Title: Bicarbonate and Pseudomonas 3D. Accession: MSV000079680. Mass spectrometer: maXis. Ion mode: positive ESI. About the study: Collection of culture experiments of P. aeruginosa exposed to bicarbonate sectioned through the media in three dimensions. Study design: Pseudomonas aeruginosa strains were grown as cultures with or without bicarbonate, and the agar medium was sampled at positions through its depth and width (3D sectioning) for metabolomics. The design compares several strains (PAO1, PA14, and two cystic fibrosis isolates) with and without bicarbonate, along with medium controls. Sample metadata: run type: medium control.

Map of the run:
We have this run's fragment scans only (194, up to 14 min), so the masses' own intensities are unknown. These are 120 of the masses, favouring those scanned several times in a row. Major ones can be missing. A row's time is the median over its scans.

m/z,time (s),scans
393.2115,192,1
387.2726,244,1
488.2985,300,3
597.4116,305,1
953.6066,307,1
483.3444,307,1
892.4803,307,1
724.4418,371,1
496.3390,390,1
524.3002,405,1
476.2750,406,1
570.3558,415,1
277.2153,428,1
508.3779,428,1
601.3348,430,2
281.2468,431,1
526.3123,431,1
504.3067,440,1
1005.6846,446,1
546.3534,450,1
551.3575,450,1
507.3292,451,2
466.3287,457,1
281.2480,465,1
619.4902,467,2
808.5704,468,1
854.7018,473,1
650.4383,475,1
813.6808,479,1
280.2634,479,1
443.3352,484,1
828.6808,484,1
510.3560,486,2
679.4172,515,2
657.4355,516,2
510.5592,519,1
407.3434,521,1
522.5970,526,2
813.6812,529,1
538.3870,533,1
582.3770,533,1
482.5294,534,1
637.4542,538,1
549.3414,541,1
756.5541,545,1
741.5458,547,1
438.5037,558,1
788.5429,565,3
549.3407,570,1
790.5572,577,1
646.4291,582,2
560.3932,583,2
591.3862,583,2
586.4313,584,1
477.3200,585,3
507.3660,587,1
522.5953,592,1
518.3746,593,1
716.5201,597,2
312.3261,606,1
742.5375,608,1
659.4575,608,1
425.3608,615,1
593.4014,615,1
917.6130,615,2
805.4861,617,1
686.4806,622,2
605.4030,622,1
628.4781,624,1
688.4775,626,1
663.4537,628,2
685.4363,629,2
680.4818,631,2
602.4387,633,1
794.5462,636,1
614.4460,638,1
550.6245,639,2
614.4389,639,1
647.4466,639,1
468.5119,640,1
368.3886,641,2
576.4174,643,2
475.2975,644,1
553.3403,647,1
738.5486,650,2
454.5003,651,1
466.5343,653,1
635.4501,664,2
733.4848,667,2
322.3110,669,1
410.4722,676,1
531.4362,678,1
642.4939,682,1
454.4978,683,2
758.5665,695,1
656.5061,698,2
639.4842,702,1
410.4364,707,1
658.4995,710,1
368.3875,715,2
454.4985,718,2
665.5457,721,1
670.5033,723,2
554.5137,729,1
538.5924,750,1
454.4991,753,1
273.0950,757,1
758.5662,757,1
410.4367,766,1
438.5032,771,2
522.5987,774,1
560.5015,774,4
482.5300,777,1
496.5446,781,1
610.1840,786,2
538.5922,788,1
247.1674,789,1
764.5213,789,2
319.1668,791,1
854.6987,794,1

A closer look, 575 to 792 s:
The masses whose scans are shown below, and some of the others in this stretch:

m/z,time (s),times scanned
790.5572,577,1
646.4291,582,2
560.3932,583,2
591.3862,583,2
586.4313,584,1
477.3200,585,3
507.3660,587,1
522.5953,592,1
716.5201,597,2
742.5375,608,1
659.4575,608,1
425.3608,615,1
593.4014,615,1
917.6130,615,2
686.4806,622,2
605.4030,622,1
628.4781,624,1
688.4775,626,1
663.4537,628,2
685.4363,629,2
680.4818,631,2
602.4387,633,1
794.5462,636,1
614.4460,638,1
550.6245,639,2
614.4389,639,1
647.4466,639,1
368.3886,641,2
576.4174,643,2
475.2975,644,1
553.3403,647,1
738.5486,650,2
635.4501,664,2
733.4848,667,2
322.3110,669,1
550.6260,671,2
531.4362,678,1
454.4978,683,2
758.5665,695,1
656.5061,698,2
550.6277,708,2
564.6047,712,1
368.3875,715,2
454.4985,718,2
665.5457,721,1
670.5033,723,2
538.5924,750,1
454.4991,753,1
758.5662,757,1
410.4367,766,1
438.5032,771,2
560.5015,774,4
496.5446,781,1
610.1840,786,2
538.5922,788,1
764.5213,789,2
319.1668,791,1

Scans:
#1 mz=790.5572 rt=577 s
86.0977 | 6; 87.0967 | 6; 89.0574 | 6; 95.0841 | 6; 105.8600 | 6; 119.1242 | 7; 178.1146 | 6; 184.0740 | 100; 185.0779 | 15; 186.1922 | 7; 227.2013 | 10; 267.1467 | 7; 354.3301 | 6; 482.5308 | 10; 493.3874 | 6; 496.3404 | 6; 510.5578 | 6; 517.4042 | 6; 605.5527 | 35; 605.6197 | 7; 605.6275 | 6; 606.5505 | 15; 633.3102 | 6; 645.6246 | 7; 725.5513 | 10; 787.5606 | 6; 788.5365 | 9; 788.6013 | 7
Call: PS 36:1, C42H80NO10P, [M+H]+; phosphatidylserine by its class-specific fragments. Only the total of carbons and double bonds is known.
Peak assignments: m/z 605.6197 C41H81O2+; m/z 605.5527 C39H73O4+; m/z 517.4042 C29H58O5P+; m/z 510.5578 C34H72NO+; m/z 496.3404 C24H51NO7P+; m/z 493.3874 C30H53O5+; m/z 482.5308 C32H68NO+; m/z 227.2013 C14H27O2+; m/z 95.0841 C7H11+

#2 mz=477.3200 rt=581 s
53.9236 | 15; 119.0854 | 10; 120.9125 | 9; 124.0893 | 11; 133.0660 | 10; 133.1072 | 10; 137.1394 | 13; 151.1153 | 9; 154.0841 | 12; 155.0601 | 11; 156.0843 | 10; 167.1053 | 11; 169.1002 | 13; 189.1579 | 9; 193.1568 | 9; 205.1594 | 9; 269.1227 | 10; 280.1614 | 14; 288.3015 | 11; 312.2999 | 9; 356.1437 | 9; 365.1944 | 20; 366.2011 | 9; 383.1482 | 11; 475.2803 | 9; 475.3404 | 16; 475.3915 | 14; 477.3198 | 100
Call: Tentative composition C26H46NaO6+. This scan alone may not settle the call.

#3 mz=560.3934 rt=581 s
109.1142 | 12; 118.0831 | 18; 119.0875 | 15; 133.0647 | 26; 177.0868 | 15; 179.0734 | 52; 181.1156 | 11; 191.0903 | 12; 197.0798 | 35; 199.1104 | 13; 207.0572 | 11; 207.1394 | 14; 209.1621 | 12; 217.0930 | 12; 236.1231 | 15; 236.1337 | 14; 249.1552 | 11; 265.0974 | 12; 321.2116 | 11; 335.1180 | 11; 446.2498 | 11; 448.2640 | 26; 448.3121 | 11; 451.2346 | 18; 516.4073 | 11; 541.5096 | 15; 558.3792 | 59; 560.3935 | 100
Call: Tentative composition C33H54NO6+.

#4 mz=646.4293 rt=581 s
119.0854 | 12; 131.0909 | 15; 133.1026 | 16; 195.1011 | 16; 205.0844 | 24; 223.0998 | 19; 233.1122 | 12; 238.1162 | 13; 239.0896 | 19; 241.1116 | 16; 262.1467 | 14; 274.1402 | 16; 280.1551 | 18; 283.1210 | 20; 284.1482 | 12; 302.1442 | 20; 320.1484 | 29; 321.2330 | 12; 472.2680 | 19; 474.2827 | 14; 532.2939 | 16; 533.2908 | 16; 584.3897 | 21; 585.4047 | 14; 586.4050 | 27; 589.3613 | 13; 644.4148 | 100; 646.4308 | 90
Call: Mass differences fit C2H4O2 to 586.4050. Fragments with one fitting formula: 119.0854 C9H11+.

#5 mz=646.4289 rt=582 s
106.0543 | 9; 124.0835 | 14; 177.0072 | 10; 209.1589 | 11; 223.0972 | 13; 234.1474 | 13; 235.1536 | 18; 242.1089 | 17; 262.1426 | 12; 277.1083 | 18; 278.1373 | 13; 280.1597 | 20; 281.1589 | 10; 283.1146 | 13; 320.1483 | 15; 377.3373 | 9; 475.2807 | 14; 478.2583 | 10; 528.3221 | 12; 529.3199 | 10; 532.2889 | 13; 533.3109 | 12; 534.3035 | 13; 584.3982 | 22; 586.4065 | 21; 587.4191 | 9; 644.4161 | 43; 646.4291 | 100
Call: Mass differences fit C2H4O2 to 586.4065.

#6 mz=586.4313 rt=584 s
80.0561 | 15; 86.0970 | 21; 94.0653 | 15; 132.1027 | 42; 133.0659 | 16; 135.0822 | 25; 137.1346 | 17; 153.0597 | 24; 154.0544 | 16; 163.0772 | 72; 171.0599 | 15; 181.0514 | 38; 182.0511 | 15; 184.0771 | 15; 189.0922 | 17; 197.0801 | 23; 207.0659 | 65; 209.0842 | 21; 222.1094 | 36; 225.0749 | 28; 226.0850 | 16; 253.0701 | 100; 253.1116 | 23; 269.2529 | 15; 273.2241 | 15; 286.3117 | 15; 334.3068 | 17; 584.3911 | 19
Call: Fragments with one fitting formula: 132.1027 C6H14NO2+, 94.0653 C6H8N+, 86.0970 C5H12N+.

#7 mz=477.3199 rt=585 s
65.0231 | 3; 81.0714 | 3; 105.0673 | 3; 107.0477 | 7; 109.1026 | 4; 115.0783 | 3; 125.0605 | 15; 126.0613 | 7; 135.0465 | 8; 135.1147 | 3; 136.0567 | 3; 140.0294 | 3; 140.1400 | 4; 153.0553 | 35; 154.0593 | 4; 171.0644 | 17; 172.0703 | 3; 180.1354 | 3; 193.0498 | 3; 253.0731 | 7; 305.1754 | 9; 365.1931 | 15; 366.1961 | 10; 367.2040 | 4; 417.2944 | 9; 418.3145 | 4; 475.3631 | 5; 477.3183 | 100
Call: Fragments with one fitting formula: 125.0605 C7H9O2+.

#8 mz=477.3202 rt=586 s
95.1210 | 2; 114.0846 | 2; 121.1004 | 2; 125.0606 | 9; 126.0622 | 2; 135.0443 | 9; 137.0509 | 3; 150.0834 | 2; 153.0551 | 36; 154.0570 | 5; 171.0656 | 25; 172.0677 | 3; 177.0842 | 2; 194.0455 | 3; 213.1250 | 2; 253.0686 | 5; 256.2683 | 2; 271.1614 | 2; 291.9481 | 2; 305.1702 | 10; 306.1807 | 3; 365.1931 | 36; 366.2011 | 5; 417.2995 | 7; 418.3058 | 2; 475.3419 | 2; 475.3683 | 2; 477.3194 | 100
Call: Likely formula C26H46O6 ([M+Na]+, ion C26H46NaO6+). Estimated probability 0.86.
Ranked candidates for C26H46O6 [M+Na]+: CCCCC(CC)COC(=O)C1CCC(OC(C)=O)CC1C(=O)OCC(CC)CCCC (in silico) 0.06; CCCCC(CC)COC(=O)C1CC(OC(C)=O)CC(C(=O)OCC(CC)CCCC)C1 (in silico) 0.04; not listed 0.90
Peak assignments: m/z 477.3194 precursor; m/z 365.1931 C18H30NaO6+; m/z 305.1702 C16H26NaO4+; m/z 213.1250 C13H18NaO+; m/z 171.0656 C8H11O4+; m/z 153.0551 C8H9O3+; m/z 135.0443 C8H7O2+; m/z 125.0606 C7H9O2+; m/z 121.1004 C9H13+

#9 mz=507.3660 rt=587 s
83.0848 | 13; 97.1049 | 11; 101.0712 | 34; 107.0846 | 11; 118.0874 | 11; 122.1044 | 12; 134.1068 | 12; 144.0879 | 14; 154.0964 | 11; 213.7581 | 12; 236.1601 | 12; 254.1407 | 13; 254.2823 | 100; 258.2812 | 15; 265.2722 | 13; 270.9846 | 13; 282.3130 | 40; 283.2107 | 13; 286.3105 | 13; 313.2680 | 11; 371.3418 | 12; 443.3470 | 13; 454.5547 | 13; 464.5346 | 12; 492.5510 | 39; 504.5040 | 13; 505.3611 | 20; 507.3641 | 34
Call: Mass differences fit CH2O2 + H2O to 443.3470. Fragments with one fitting formula: 101.0712 C4H9N2O+, 83.0848 C6H11+.

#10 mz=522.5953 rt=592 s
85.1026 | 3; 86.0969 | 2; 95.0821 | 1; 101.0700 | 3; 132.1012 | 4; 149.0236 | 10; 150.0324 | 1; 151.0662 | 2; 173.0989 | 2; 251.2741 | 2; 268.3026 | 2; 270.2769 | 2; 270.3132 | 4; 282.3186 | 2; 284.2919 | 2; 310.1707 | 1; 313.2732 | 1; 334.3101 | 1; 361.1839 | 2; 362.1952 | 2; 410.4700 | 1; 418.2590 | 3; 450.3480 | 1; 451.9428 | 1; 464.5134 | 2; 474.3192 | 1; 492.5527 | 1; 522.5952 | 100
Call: Tentative composition C36H76N+. This scan alone may not settle the call.

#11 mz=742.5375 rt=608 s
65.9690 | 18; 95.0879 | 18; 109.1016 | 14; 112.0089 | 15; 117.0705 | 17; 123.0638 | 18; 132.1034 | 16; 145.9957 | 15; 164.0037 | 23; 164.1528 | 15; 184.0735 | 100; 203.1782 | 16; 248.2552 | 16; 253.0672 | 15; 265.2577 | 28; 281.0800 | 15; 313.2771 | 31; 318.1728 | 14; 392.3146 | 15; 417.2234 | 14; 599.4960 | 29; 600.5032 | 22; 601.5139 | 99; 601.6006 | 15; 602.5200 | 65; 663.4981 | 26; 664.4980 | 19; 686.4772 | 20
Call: Composition C41H77NO8P+; not identified further. Estimated probability 0.99. Class: Glycerophospholipids.
Peak assignments: m/z 686.4772 C37H69NO8P+ loss of C4H8; m/z 392.3146 C24H42NO3+; m/z 313.2771 C22H35N+•; m/z 203.1782 C15H23+; m/z 184.0735 C5H15NO4P+; m/z 123.0638 C4H11O4+; m/z 117.0705 C9H9+; m/z 109.1016 C8H13+

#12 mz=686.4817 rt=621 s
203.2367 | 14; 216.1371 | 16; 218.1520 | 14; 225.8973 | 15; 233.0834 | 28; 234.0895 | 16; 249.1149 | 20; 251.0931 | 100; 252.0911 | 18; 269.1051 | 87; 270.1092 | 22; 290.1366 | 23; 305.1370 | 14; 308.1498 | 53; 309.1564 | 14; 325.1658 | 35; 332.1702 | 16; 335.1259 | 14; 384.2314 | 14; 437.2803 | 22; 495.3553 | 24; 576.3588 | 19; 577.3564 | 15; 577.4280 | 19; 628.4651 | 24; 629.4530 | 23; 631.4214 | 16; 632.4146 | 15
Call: Tentative composition C37H68NO10+. Another ion of the same compound would help confirm this. Estimated probability 0.55.
Peak assignments: m/z 629.4530 C34H63NO9+•; m/z 577.4280 C31H61O9+; m/z 335.1259 C21H19O4+; m/z 332.1702 C15H26NO7+; m/z 325.1658 C17H25O6+; m/z 309.1564 C16H23NO5+•; m/z 308.1498 C16H22NO5+; m/z 305.1370 C17H21O5+; m/z 290.1366 C16H20NO4+; m/z 269.1051 C16H15NO3+•; m/z 252.0911 C20H12+•; m/z 251.0931 C16H13NO2+•; m/z 249.1149 C17H15NO+•; m/z 234.0895 C16H12NO+; m/z 233.0834 C16H11NO+•; m/z 218.1520 C14H20NO+; m/z 216.1371 C14H18NO+

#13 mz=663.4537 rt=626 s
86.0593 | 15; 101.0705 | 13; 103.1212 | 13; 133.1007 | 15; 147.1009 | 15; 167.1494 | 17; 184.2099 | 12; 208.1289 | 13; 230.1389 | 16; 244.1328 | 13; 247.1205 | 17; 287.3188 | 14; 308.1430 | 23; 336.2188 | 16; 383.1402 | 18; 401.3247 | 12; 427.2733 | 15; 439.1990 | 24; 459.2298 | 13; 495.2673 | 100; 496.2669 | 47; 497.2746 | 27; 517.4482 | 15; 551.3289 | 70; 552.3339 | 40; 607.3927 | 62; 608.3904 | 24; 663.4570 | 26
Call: [M+H]+ of C42H63O4P; best candidate, uncertain: Tris(2,4-di-tert-butylphenyl)phosphate, CC(C)(C)c1ccc(OP(=O)(Oc2ccc(C(C)(C)C)cc2C(C)(C)C)Oc2ccc(C(C)(C)C)cc2C(C)(C)C)c(C(C)(C)C)c1.

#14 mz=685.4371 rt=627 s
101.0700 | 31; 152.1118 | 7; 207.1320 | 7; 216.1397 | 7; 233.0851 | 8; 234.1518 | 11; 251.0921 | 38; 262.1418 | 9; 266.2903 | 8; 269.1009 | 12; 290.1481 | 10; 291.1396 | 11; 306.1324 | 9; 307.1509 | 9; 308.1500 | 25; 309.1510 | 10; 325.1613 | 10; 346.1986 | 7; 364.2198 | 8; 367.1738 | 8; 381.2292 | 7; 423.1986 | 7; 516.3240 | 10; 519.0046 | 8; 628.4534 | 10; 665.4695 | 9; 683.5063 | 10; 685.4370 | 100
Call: Appears at about the same time as scan 13, and the two masses fit one molecule, C42H63O4P, as [M+H]+ there and [M+Na]+ here. That would make the ion C42H63NaO4P+.

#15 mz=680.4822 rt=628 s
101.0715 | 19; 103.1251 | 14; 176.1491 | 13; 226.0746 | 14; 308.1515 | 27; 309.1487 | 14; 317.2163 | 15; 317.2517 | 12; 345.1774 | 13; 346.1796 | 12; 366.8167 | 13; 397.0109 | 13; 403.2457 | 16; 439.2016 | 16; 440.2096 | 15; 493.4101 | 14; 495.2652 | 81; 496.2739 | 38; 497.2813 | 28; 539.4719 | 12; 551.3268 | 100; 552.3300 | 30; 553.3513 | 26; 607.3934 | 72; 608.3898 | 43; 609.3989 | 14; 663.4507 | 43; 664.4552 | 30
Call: Appears at about the same time as scan 13, and together they fit one molecule, C42H63O4P, as [M+H]+ there and [M+NH4]+ here. That would make the ion C42H67NO4P+.
Peak assignments: m/z 664.4552 C42H65O4P+•; m/z 663.4507 C42H64O4P+ loss of NH3; m/z 608.3898 C37H55NO4P+ loss of C5H12; m/z 607.3934 C38H56O4P+ loss of C4H11N; m/z 551.3268 C34H48O4P+; m/z 497.2813 C30H42O4P+; m/z 496.2739 C30H41O4P+•; m/z 495.2652 C30H40O4P+; m/z 440.2096 C26H33O4P+•; m/z 439.2016 C26H32O4P+; m/z 308.1515 C17H25O3P+•; m/z 226.0746 C11H15O3P+•

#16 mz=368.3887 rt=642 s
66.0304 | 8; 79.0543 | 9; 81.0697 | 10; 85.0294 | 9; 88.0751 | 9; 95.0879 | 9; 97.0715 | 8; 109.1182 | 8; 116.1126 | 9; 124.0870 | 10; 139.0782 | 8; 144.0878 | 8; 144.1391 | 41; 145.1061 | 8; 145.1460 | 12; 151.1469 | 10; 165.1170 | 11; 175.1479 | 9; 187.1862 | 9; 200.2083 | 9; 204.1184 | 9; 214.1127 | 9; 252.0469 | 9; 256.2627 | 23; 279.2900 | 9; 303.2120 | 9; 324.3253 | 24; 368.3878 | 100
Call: Tentative composition C24H50NO+.

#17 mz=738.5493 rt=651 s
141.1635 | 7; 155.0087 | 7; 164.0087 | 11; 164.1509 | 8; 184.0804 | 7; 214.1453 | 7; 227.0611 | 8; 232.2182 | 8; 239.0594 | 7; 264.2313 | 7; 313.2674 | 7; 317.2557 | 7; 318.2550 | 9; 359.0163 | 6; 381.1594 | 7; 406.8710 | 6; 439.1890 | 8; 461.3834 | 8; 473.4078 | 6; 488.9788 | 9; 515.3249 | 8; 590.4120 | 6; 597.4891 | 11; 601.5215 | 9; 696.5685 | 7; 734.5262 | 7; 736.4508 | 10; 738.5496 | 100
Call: Tentative composition C40H77NNaO9+. Another ion of the same compound would help confirm this.

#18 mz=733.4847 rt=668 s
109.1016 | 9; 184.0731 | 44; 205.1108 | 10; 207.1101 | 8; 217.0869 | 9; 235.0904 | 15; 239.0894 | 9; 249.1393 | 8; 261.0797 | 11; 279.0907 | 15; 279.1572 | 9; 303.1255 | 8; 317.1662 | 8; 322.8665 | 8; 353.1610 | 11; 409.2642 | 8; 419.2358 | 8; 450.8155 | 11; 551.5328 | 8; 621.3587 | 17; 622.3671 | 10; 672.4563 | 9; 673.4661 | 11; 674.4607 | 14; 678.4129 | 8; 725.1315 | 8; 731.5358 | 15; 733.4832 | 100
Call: Mass differences fit C2H4O2 to 673.4661. Fragments with one fitting formula: 109.1016 C8H13+.

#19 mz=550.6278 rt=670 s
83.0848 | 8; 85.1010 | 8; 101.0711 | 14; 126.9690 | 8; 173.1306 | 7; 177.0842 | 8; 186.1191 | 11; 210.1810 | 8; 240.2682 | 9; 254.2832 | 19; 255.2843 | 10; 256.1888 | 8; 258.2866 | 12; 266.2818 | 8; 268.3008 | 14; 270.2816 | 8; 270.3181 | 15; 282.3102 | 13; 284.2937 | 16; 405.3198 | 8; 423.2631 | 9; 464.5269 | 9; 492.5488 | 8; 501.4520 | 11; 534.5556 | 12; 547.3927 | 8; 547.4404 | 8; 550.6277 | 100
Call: Tentative composition C38H80N+.

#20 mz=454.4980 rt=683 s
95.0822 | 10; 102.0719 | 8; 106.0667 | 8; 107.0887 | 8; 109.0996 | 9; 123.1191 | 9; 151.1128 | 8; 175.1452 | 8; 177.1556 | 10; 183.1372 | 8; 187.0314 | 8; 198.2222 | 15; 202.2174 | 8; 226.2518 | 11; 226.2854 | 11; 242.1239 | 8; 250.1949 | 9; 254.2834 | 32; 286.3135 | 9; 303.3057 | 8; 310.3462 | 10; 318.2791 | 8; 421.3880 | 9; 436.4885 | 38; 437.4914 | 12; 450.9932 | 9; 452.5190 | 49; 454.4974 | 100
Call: Tentative composition C30H64NO+.

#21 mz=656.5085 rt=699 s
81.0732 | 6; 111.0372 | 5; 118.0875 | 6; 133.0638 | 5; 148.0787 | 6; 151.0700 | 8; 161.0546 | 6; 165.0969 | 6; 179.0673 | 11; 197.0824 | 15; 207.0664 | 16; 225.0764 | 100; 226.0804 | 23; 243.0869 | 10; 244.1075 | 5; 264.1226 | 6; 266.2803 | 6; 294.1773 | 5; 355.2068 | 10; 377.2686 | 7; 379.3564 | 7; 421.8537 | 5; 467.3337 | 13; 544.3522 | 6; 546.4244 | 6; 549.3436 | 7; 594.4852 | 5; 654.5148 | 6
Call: Likely formula C37H66O8 ([M+NH4]+, ion C37H70NO8+). This scan alone may not settle the call. Estimated probability 0.75.
Peak assignments: m/z 467.3337 C27H47O6+; m/z 379.3564 C25H47O2+; m/z 264.1226 C14H18NO4+; m/z 243.0869 C11H15O6+; m/z 225.0764 C11H13O5+; m/z 207.0664 C11H11O4+; m/z 197.0824 C13H11NO+•; m/z 133.0638 C9H9O+

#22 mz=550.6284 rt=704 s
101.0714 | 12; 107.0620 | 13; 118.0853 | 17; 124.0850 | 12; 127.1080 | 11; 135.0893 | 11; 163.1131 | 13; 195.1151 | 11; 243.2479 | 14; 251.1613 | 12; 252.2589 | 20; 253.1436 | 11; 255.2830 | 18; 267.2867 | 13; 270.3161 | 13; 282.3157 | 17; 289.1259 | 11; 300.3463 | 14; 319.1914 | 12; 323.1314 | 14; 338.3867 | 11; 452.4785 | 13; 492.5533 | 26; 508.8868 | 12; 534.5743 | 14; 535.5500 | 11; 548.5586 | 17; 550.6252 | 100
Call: Tentative composition C38H80N+. Much of the strong signal is not assigned to this ion.

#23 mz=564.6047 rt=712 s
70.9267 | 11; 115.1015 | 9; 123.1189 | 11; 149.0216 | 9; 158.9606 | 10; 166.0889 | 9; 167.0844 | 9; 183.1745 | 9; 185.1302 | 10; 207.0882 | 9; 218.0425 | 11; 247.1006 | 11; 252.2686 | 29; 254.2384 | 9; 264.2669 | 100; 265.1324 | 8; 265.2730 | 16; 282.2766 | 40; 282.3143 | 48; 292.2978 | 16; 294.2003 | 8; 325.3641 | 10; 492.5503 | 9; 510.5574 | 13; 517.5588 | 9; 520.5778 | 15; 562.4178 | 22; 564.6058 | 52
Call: Candidate ion formulas, none certain: C38H78NO+, score 0.29.

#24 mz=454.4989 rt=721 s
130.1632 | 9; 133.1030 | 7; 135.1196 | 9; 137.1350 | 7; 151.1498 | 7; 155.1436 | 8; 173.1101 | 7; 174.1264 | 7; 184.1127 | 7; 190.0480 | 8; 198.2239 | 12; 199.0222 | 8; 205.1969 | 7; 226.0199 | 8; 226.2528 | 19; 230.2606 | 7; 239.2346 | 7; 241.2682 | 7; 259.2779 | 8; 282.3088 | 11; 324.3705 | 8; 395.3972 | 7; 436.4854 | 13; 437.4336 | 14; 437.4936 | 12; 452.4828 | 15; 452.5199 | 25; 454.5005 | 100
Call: Tentative composition C30H64NO+. This scan alone may not settle the call.

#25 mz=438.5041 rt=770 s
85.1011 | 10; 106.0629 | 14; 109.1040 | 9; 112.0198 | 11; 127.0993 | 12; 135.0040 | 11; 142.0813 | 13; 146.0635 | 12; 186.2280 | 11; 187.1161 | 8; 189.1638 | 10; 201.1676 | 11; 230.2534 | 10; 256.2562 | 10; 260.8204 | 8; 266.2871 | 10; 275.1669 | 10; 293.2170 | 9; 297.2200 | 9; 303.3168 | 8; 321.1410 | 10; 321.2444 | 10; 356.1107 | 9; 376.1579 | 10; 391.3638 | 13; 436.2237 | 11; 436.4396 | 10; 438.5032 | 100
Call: Tentative composition C30H64N+. This scan alone may not settle the call. Much of the strong signal is not assigned to this ion.

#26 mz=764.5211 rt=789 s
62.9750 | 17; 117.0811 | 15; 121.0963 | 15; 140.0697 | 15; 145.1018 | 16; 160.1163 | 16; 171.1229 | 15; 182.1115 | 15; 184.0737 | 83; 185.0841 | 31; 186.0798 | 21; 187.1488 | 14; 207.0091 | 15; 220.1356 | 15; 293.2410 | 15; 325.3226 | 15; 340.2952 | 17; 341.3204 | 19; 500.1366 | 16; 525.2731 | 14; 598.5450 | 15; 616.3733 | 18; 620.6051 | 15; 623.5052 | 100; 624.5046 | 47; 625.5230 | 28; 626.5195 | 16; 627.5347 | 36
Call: Tentative composition C43H75NO8P+. Estimated probability 0.87. Class: Glycerophospholipids.
Peak assignments: m/z 627.5347 C41H71O4+; m/z 625.5230 C41H69O4+; m/z 623.5052 C41H67O4+; m/z 341.3204 C25H41+; m/z 207.0091 C9H6NO3P+•; m/z 187.1488 C14H19+; m/z 185.0841 C12H11NO+•; m/z 184.0737 C5H15NO4P+; m/z 145.1018 C11H13+; m/z 140.0697 C7H10NO2+

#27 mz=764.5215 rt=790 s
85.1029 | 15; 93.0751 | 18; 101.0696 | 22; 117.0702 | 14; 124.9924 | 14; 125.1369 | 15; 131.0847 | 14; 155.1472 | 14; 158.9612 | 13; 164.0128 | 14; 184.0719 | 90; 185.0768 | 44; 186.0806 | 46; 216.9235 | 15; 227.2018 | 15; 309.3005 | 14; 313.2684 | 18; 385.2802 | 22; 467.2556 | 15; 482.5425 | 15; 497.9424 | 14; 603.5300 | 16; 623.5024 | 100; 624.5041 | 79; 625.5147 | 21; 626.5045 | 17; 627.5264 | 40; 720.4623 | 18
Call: Tentative composition C43H75NO8P+. Estimated probability 0.88.
Peak assignments: m/z 720.4623 C40H67NO8P+ loss of C3H8; m/z 623.5024 C41H67O4+; m/z 467.2556 C25H40O6P+; m/z 227.2018 C14H27O2+; m/z 184.0719 C5H15NO4P+; m/z 131.0847 C10H11+; m/z 117.0702 C9H9+

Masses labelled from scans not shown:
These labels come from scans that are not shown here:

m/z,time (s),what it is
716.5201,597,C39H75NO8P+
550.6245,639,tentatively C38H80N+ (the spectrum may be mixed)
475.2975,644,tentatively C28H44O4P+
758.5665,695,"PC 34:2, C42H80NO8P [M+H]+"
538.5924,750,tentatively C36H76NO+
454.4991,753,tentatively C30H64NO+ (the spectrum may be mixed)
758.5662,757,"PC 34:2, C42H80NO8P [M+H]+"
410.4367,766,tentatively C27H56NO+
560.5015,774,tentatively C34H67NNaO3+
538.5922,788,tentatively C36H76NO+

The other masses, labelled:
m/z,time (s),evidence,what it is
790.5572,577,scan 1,"PS 36:1, C42H80NO10P [M+H]+"
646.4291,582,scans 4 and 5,unassigned
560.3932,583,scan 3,tentatively C33H54NO6+
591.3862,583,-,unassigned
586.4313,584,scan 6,unassigned
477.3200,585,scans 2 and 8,probably C26H46O6 [M+Na]+
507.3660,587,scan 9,unassigned
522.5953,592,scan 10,tentatively C36H76N+
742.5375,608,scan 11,C41H77NO8P+
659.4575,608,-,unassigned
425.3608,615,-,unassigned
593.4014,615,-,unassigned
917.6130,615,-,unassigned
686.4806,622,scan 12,tentatively C37H68NO10+
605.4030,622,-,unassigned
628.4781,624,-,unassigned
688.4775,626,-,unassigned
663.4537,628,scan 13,"tentatively Tris(2,4-di-tert-butylphenyl)phosphate, C42H63O4P [M+H]+, usually a lab contaminant"
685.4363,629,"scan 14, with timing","probably [M+Na]+ of the molecule that gives 663.4537 (tentatively Tris(2,4-di-tert-butylphenyl)phosphate), usually a lab contaminant"
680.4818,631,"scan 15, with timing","probably [M+NH4]+ of the molecule that gives 663.4537 (tentatively Tris(2,4-di-tert-butylphenyl)phosphate), usually a lab contaminant"
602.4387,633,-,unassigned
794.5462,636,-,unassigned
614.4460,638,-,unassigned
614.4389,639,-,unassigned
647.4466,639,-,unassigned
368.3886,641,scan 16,tentatively C24H50NO+
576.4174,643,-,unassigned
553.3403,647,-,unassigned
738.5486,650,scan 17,tentatively C40H77NNaO9+
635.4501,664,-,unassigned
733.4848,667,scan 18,unassigned
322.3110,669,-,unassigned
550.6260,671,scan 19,tentatively C38H80N+
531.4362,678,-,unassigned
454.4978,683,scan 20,tentatively C30H64NO+
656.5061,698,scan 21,probably C37H66O8 [M+NH4]+
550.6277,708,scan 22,tentatively C38H80N+ (the spectrum may be mixed)
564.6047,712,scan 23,unassigned
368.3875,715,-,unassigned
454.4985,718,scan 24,tentatively C30H64NO+
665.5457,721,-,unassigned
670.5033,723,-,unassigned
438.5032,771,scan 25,tentatively C30H64N+ (the spectrum may be mixed)
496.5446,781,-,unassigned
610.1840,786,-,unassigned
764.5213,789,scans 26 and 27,tentatively C43H75NO8P+
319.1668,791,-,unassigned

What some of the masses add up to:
- At 628 s, 3 masses probably come from one molecule, tentatively Tris(2,4-di-tert-butylphenyl)phosphate (C42H63O4P), usually a lab contaminant: 663.4537 [M+H]+, 685.4363 [M+Na]+ and 680.4818 [M+NH4]+.